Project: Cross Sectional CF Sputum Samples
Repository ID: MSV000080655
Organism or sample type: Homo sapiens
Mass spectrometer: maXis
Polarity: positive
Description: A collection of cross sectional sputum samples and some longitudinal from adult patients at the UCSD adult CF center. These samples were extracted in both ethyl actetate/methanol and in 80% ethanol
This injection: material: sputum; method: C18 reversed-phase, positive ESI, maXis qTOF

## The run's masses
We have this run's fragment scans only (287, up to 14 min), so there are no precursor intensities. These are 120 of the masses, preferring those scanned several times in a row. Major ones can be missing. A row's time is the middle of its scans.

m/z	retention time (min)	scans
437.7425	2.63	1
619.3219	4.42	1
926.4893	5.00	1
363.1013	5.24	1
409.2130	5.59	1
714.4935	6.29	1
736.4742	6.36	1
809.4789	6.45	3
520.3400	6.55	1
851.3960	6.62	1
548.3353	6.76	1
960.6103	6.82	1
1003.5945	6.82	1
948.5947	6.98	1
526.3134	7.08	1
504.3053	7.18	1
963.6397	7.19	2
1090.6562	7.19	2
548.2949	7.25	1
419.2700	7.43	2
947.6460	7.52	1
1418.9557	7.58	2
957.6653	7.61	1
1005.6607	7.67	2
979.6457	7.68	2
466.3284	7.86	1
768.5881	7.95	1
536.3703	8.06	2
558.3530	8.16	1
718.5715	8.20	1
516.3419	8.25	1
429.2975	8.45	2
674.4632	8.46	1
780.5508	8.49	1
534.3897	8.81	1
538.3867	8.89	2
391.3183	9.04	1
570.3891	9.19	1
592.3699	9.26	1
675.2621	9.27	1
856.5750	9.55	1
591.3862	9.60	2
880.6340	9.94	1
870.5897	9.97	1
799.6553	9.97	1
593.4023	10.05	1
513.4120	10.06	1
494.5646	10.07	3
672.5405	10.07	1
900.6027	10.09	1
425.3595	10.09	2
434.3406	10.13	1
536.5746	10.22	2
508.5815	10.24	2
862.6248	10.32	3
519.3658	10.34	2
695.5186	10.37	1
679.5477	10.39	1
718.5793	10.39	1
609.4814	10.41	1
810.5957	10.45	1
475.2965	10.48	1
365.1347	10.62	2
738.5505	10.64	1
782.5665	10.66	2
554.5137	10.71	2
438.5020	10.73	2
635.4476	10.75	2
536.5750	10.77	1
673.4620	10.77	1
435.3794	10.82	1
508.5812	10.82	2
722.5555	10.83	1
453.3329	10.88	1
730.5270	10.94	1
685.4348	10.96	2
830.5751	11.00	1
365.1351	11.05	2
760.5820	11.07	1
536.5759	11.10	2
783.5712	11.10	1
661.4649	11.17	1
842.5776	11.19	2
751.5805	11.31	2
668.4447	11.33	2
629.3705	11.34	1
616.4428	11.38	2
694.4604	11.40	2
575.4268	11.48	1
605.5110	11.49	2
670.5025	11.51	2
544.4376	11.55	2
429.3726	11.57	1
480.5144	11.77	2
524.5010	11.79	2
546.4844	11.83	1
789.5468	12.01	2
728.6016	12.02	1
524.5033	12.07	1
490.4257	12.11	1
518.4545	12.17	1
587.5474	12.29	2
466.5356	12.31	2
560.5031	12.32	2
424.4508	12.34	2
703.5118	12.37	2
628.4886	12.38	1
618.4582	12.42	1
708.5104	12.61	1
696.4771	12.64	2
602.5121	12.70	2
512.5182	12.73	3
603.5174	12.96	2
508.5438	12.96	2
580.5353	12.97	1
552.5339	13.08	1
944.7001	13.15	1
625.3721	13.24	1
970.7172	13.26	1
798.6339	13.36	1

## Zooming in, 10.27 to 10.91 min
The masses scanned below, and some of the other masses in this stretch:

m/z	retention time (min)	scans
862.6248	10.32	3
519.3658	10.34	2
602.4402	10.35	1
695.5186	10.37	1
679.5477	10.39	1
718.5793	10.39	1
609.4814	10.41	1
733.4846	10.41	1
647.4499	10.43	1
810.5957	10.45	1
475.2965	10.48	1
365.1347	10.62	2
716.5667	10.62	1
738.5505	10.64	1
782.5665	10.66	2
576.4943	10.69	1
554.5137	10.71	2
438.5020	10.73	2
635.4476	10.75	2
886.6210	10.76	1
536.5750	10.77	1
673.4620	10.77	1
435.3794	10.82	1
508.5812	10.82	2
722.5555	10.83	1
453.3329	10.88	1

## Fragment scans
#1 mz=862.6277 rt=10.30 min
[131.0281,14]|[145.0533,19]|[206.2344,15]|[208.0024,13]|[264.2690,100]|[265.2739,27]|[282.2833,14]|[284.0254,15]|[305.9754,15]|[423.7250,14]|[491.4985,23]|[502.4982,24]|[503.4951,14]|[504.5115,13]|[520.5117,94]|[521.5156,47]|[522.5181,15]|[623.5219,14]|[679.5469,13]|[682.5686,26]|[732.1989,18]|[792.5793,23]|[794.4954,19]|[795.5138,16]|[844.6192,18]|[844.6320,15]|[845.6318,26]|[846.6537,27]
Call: Probably Hex2Cer 34:1;O2, C46H87NO13, as [M+H]+. (p = 0.81).
Fragment ions: 844.6192 C46H86NO12+ loss of H2O | 792.5793 C42H82NO12+ loss of C4H6O | 679.5469 C41H75O7+ loss of C5H13NO6 | 623.5219 C38H71O6+ | 520.5117 C34H66NO2+ | 504.5115 C34H66NO+ | 502.4982 C34H64NO+ | 284.0254 C7H10NO11+ | 264.2690 C18H34N+ | 145.0533 C9H7NO+•

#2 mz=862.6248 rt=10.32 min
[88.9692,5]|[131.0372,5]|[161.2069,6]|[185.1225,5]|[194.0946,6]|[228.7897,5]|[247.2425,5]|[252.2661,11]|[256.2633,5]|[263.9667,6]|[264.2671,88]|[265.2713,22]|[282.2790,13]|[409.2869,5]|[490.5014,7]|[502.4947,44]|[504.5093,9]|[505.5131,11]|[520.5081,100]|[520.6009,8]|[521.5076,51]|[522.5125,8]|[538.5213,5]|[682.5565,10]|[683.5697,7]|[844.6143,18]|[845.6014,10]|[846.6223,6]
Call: Level 3: C46H87NO13 | [M+H]+ | Hex2Cer 18:1;O2/16:0 or isomer. Double-bond positions are not determined. Compound class: dihexosylceramide.
Fragment ions: 844.6143 C46H86NO12+ loss of H2O | 538.5213 C34H68NO3+ | 520.5081 C34H66NO2+ | 502.4947 C34H64NO+ | 490.5014 C33H64NO+ | 282.2790 C18H36NO+ | 264.2671 C18H34N+ | 256.2633 C16H34NO+ | 247.2425 C18H31+

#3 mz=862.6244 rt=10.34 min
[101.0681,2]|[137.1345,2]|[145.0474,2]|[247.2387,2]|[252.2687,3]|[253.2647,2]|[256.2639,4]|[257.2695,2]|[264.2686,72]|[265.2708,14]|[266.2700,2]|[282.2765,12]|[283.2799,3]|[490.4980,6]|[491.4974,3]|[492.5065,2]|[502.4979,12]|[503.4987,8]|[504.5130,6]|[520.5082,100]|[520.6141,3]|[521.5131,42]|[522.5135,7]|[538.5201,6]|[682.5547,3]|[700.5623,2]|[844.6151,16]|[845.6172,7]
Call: C46H87NO13, seen as [M+H]+: Hex2Cer 18:1;O2/16:0. (dihexosylceramide).
Fragment ions: 844.6151 C46H86NO12+ loss of H2O | 538.5201 C34H68NO3+ | 520.5082 C34H66NO2+ | 504.5130 C34H66NO+ | 502.4979 C34H64NO+ | 490.4980 C33H64NO+ | 264.2686 C18H34N+ | 256.2639 C16H34NO+ | 252.2687 C17H34N+

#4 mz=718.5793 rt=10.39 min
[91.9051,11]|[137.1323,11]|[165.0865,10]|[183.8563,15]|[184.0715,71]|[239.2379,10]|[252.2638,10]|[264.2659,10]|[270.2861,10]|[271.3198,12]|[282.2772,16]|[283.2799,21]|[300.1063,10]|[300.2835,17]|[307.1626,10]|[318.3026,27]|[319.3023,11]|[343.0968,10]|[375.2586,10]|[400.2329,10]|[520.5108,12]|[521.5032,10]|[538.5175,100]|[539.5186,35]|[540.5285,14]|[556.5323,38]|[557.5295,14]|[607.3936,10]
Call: Neutral losses: C6H12O6 to 538.5175. By mass alone: 137.1323 C10H17+.

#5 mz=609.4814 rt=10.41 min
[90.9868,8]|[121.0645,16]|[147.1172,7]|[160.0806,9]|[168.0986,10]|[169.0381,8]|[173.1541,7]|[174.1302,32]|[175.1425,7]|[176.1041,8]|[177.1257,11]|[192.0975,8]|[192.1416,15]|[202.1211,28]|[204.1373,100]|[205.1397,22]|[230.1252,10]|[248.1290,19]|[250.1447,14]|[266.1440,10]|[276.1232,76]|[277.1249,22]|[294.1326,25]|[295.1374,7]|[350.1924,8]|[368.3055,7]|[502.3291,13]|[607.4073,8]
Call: By mass alone: 173.1541 C10H21O2+, 147.1172 C11H15+.

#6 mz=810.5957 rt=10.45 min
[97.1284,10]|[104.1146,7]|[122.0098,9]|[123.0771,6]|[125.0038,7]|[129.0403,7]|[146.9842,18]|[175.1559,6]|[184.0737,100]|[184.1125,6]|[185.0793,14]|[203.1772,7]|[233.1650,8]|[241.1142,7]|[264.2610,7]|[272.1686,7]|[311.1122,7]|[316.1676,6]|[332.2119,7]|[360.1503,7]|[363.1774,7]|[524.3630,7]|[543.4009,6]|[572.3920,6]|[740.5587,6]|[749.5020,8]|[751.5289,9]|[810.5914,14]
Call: C46H85NO8P+; most likely C46H84NO8P as [M+H]+. No structure assigned. (p = 0.76). Class: Glycerophospholipids.
Fragment ions: 810.5914 C46H85NO8P+ (precursor) | 751.5289 C43H76O8P+ loss of C3H9N | 740.5587 C42H79NO7P+ loss of C4H6O | 184.1125 C13H14N+ | 184.0737 C5H15NO4P+ | 146.9842 C4H4O4P+

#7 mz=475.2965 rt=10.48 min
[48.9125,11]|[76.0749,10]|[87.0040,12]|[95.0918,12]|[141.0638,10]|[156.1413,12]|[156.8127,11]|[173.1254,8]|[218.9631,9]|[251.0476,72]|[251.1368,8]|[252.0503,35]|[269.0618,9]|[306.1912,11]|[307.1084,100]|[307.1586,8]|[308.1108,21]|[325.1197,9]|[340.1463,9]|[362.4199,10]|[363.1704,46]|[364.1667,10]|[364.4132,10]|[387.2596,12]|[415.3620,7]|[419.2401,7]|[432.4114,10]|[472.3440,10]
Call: Best ion formula, uncertain: C28H44O4P+. (p = 0.81). Class: Organic phosphoric acids and derivatives.
Fragment ions: 363.1704 C20H28O4P+ loss of C8H16 | 307.1084 C16H20O4P+ loss of C12H24
Possible structures for C28H43O4P [M+H]+ (probability): CC(C)(C)CC(C)(C)c1ccc(OP(=O)(O)Oc2ccc(C(C)(C)CC(C)(C)C)cc2)cc1: 18% | bis(2,4-ditert-butylphenyl) hydrogen phosphate, CC(C)(C)c1ccc(OP(=O)(O)Oc2ccc(C(C)(C)C)cc2C(C)(C)C)c(C(C)(C)C)c1: 6% | bis(4-tert-butylphenyl) 2-ethylhexyl phosphate, CCCCC(CC)COP(=O)(Oc1ccc(C(C)(C)C)cc1)Oc1ccc(C(C)(C)C)cc1: 6% | bis(4-octylphenyl) hydrogen phosphate, CCCCCCCCc1ccc(OP(=O)(O)Oc2ccc(CCCCCCCC)cc2)cc1: 5% | 2-hexyldecyl diphenyl phosphate, CCCCCCCCC(CCCCCC)COP(=O)(Oc1ccccc1)Oc1ccccc1: 4% | other: 61%

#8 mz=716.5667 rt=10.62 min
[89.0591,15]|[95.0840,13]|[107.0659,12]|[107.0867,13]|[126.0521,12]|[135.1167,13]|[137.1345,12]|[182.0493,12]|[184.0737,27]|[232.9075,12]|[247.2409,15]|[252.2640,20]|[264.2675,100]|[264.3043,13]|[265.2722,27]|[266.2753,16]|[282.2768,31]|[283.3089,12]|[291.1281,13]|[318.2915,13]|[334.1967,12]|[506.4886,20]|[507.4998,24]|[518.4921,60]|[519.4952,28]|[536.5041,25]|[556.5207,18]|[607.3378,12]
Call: C40H78NO9+; most likely C40H77NO9 as [M+H]+. No structure assigned. (p = 0.99). Class: Sphingolipids.
Fragment ions: 556.5207 C38H68O2+• | 536.5041 C34H66NO3+ loss of C6H12O6 | 518.4921 C34H64NO2+ loss of C6H14O7 | 318.2915 C22H38O+• | 264.2675 C18H34N+ | 247.2409 C18H31+ | 135.1167 C10H15+

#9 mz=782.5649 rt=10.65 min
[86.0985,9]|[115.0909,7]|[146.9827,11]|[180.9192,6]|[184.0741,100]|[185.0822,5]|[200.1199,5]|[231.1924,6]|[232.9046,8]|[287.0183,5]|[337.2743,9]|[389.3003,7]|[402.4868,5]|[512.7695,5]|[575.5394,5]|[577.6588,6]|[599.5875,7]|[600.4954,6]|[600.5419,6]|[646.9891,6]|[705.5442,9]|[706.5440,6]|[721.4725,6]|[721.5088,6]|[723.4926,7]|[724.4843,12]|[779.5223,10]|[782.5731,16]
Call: Best ion formula, uncertain: C42H82NNaO8P+. (p = 0.69). Class: Glycerophospholipids.
Fragment ions: 782.5731 C42H82NNaO8P+ (precursor) | 724.4843 C38H72NNaO8P+ loss of C4H10 | 723.4926 C39H73NaO8P+ loss of C3H9N | 600.4954 C36H67NNaO4+ loss of C6H15O4P | 389.3003 C23H42NaO3+ | 337.2743 C21H37O3+ | 146.9827 C2H5NaO4P+

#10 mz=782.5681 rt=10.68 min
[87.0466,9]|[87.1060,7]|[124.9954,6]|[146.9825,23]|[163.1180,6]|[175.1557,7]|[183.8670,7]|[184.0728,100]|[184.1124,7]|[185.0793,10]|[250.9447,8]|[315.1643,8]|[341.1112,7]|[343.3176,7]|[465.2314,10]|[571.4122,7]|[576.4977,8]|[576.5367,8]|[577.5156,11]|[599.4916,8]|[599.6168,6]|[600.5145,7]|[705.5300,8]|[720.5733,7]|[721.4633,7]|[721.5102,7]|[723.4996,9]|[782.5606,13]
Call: C44H81NO8P+; most likely C44H80NO8P as [M+H]+. No structure assigned. (p = 0.90). Class: Glycerophospholipids.
Fragment ions: 782.5606 C44H81NO8P+ (precursor) | 723.4996 C41H72O8P+ loss of C3H9N | 577.5156 C37H69O4+ | 576.5367 C37H70NO3+ | 576.4977 C36H66NO4+ | 571.4122 C32H60O6P+ | 184.1124 C13H14N+ | 184.0728 C5H15NO4P+

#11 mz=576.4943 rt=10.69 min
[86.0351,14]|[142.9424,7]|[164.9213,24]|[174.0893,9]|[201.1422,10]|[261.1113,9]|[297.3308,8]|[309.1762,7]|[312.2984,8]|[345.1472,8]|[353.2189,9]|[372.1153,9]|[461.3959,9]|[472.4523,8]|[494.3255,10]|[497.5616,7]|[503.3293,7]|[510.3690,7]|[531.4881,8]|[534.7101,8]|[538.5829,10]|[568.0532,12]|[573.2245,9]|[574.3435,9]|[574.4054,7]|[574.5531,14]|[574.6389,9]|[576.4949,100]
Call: Best ion formula, uncertain: C34H67NNaO4+. Another ion of the same compound would help confirm this.

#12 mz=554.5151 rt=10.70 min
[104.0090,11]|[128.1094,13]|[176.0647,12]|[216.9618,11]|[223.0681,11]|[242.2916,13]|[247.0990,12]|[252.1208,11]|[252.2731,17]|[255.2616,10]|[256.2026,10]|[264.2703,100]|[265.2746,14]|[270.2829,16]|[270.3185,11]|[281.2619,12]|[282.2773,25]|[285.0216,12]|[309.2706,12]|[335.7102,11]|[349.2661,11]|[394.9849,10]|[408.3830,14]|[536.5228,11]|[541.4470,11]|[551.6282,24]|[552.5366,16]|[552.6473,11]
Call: C34H68NO4+; most likely C34H67NO4 as [M+H]+. No structure assigned. Some main peaks are unassigned, so the spectrum may be mixed.

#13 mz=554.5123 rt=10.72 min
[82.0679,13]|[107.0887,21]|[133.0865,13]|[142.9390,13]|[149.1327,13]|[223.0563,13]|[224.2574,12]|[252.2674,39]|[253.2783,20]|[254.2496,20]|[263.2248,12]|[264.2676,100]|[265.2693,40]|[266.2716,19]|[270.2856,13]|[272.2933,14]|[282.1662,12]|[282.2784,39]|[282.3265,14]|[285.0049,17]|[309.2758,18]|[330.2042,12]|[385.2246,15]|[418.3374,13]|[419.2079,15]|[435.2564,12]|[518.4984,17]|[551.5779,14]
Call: Probably Cer 34:1;O3, C34H67NO4, as [M+H]+.

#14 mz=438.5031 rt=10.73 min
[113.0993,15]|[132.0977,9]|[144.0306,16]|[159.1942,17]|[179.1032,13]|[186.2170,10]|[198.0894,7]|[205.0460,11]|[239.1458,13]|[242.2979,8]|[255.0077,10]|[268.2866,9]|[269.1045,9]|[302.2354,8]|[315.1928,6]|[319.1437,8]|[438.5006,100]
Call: Best ion formula, uncertain: C30H64N+. A better scan would help confirm this.

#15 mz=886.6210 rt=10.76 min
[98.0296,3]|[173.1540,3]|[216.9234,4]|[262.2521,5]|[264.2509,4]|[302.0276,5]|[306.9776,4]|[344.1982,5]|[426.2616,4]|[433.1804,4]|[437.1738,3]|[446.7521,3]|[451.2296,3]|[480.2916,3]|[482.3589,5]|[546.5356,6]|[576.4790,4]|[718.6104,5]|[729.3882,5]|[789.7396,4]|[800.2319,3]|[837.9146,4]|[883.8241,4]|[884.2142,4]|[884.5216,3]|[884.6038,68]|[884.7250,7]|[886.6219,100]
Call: Composition C46H89NNaO13+; not identified further. Another ion of the same compound would help confirm this.

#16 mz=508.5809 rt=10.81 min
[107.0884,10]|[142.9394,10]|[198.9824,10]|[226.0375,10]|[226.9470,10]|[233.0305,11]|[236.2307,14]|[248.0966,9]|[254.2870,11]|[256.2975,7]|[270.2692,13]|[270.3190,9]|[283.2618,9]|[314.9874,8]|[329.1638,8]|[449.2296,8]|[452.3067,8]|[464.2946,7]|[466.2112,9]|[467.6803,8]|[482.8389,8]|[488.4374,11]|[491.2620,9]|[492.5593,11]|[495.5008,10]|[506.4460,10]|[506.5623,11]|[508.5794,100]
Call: Best ion formula, uncertain: C35H74N+.

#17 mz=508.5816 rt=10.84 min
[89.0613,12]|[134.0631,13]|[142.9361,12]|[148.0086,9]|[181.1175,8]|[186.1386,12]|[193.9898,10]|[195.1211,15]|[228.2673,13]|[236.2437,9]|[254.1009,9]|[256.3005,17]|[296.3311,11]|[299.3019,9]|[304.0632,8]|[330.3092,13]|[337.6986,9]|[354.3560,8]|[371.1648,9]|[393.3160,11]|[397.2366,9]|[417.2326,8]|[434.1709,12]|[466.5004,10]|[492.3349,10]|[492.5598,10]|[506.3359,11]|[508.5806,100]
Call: Best ion formula, uncertain: C35H74N+.

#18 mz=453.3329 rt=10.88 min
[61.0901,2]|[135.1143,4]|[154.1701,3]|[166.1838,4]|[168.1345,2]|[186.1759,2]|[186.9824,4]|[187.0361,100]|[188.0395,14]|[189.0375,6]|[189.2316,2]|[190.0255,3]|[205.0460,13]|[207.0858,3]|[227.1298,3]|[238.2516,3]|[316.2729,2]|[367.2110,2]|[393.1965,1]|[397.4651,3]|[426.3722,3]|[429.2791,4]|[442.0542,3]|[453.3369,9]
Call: Best ion formula, uncertain: C30H45O3+. A better scan would help confirm this. Some main peaks are unassigned, so the spectrum may be mixed.

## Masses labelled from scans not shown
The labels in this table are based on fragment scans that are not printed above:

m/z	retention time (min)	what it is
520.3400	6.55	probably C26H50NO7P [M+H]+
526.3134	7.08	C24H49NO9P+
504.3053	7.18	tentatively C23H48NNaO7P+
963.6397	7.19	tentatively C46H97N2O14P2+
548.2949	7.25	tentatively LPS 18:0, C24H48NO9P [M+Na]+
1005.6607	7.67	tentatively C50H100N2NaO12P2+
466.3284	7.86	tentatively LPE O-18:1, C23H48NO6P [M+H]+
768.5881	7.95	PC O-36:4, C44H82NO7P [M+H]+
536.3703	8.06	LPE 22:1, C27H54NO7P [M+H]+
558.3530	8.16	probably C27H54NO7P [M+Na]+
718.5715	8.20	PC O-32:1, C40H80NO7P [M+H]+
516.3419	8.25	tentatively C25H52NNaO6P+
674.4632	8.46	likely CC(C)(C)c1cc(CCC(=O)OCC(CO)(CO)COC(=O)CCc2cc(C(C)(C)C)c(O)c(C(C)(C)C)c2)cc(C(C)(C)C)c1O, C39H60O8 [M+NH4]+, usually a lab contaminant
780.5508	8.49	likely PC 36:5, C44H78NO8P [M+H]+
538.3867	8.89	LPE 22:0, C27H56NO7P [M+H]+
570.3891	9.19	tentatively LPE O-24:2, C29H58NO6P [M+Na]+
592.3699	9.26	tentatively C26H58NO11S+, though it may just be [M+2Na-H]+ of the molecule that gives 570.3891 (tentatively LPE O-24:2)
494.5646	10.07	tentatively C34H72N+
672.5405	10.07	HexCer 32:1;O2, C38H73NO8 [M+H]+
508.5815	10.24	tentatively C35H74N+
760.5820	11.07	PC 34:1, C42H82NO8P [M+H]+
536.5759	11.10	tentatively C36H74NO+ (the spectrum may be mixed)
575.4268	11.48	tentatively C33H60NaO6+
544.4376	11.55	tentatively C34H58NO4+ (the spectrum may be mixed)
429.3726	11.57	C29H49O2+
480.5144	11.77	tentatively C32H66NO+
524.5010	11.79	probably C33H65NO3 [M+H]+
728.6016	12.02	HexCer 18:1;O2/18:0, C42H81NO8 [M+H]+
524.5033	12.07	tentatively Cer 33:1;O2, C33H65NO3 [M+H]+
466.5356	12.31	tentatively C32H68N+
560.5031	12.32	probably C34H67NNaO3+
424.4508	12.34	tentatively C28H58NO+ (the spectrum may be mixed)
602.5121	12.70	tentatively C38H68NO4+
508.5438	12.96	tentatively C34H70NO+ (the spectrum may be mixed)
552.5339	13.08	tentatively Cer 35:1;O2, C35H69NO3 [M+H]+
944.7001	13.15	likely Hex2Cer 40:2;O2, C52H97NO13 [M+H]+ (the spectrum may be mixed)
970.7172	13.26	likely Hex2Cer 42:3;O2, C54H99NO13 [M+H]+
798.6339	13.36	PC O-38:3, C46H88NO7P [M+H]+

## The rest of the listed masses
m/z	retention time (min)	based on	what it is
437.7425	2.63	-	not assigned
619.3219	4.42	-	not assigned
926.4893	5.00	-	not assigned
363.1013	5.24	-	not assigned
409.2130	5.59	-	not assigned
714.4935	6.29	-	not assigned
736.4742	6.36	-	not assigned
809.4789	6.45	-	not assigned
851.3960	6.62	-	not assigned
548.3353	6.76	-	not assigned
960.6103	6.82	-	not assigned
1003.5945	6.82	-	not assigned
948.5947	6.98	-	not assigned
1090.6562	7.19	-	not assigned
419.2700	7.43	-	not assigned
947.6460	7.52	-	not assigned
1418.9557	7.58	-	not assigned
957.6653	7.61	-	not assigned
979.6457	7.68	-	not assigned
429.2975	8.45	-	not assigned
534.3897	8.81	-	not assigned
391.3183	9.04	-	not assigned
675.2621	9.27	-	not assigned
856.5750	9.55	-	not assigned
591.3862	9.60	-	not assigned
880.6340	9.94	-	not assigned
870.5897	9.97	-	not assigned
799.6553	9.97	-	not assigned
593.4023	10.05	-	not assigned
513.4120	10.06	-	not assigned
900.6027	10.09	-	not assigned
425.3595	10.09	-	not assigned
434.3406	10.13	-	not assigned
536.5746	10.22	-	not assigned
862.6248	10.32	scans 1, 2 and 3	likely Hex2Cer 34:1;O2, C46H87NO13 [M+H]+
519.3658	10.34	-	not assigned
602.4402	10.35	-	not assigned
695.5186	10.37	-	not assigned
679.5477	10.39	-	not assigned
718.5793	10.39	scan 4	not assigned
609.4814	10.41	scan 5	not assigned
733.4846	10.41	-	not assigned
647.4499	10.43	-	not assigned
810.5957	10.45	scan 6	probably C46H84NO8P [M+H]+
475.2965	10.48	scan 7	tentatively C28H44O4P+
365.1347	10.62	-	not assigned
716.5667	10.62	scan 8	probably C40H77NO9 [M+H]+
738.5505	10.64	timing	probably [M+Na]+ of the molecule that gives 716.5667 (C40H77NO9)
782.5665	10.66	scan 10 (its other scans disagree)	probably C44H80NO8P [M+H]+
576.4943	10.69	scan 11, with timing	probably [M+Na]+ of the molecule that gives 554.5137 (likely Cer 34:1;O3)
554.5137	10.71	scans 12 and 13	likely Cer 34:1;O3, C34H67NO4 [M+H]+
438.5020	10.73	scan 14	tentatively C30H64N+
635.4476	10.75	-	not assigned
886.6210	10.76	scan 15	probably C46H89NNaO13+
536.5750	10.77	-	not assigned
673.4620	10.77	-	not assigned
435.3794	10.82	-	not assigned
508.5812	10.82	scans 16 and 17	tentatively C35H74N+
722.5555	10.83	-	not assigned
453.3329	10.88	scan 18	tentatively C30H45O3+ (the spectrum may be mixed)
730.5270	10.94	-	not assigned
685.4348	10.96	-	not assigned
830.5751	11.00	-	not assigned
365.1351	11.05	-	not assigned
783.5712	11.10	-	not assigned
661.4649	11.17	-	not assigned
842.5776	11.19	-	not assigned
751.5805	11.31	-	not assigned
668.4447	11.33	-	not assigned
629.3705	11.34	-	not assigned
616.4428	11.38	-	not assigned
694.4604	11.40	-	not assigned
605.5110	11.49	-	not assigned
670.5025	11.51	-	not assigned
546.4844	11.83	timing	probably [M+Na]+ of the molecule that gives 524.5010 (C33H65NO3)
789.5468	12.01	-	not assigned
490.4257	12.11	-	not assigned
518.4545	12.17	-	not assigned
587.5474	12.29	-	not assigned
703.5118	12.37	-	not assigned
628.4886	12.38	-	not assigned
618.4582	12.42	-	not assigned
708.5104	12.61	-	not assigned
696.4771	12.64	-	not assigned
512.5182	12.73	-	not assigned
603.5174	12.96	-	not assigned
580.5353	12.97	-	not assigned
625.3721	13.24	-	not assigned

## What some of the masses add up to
- At 10.62 min, 2 masses probably come from one molecule, C40H77NO9: 716.5667 [M+H]+ and 738.5505 [M+Na]+.
- At 10.71 min, 2 masses probably come from one molecule, likely Cer 34:1;O3 (C34H67NO4): 554.5137 [M+H]+ and 576.4943 [M+Na]+.
- At 11.79 min, 2 masses probably come from one molecule, C33H65NO3: 524.5010 [M+H]+ and 546.4844 [M+Na]+.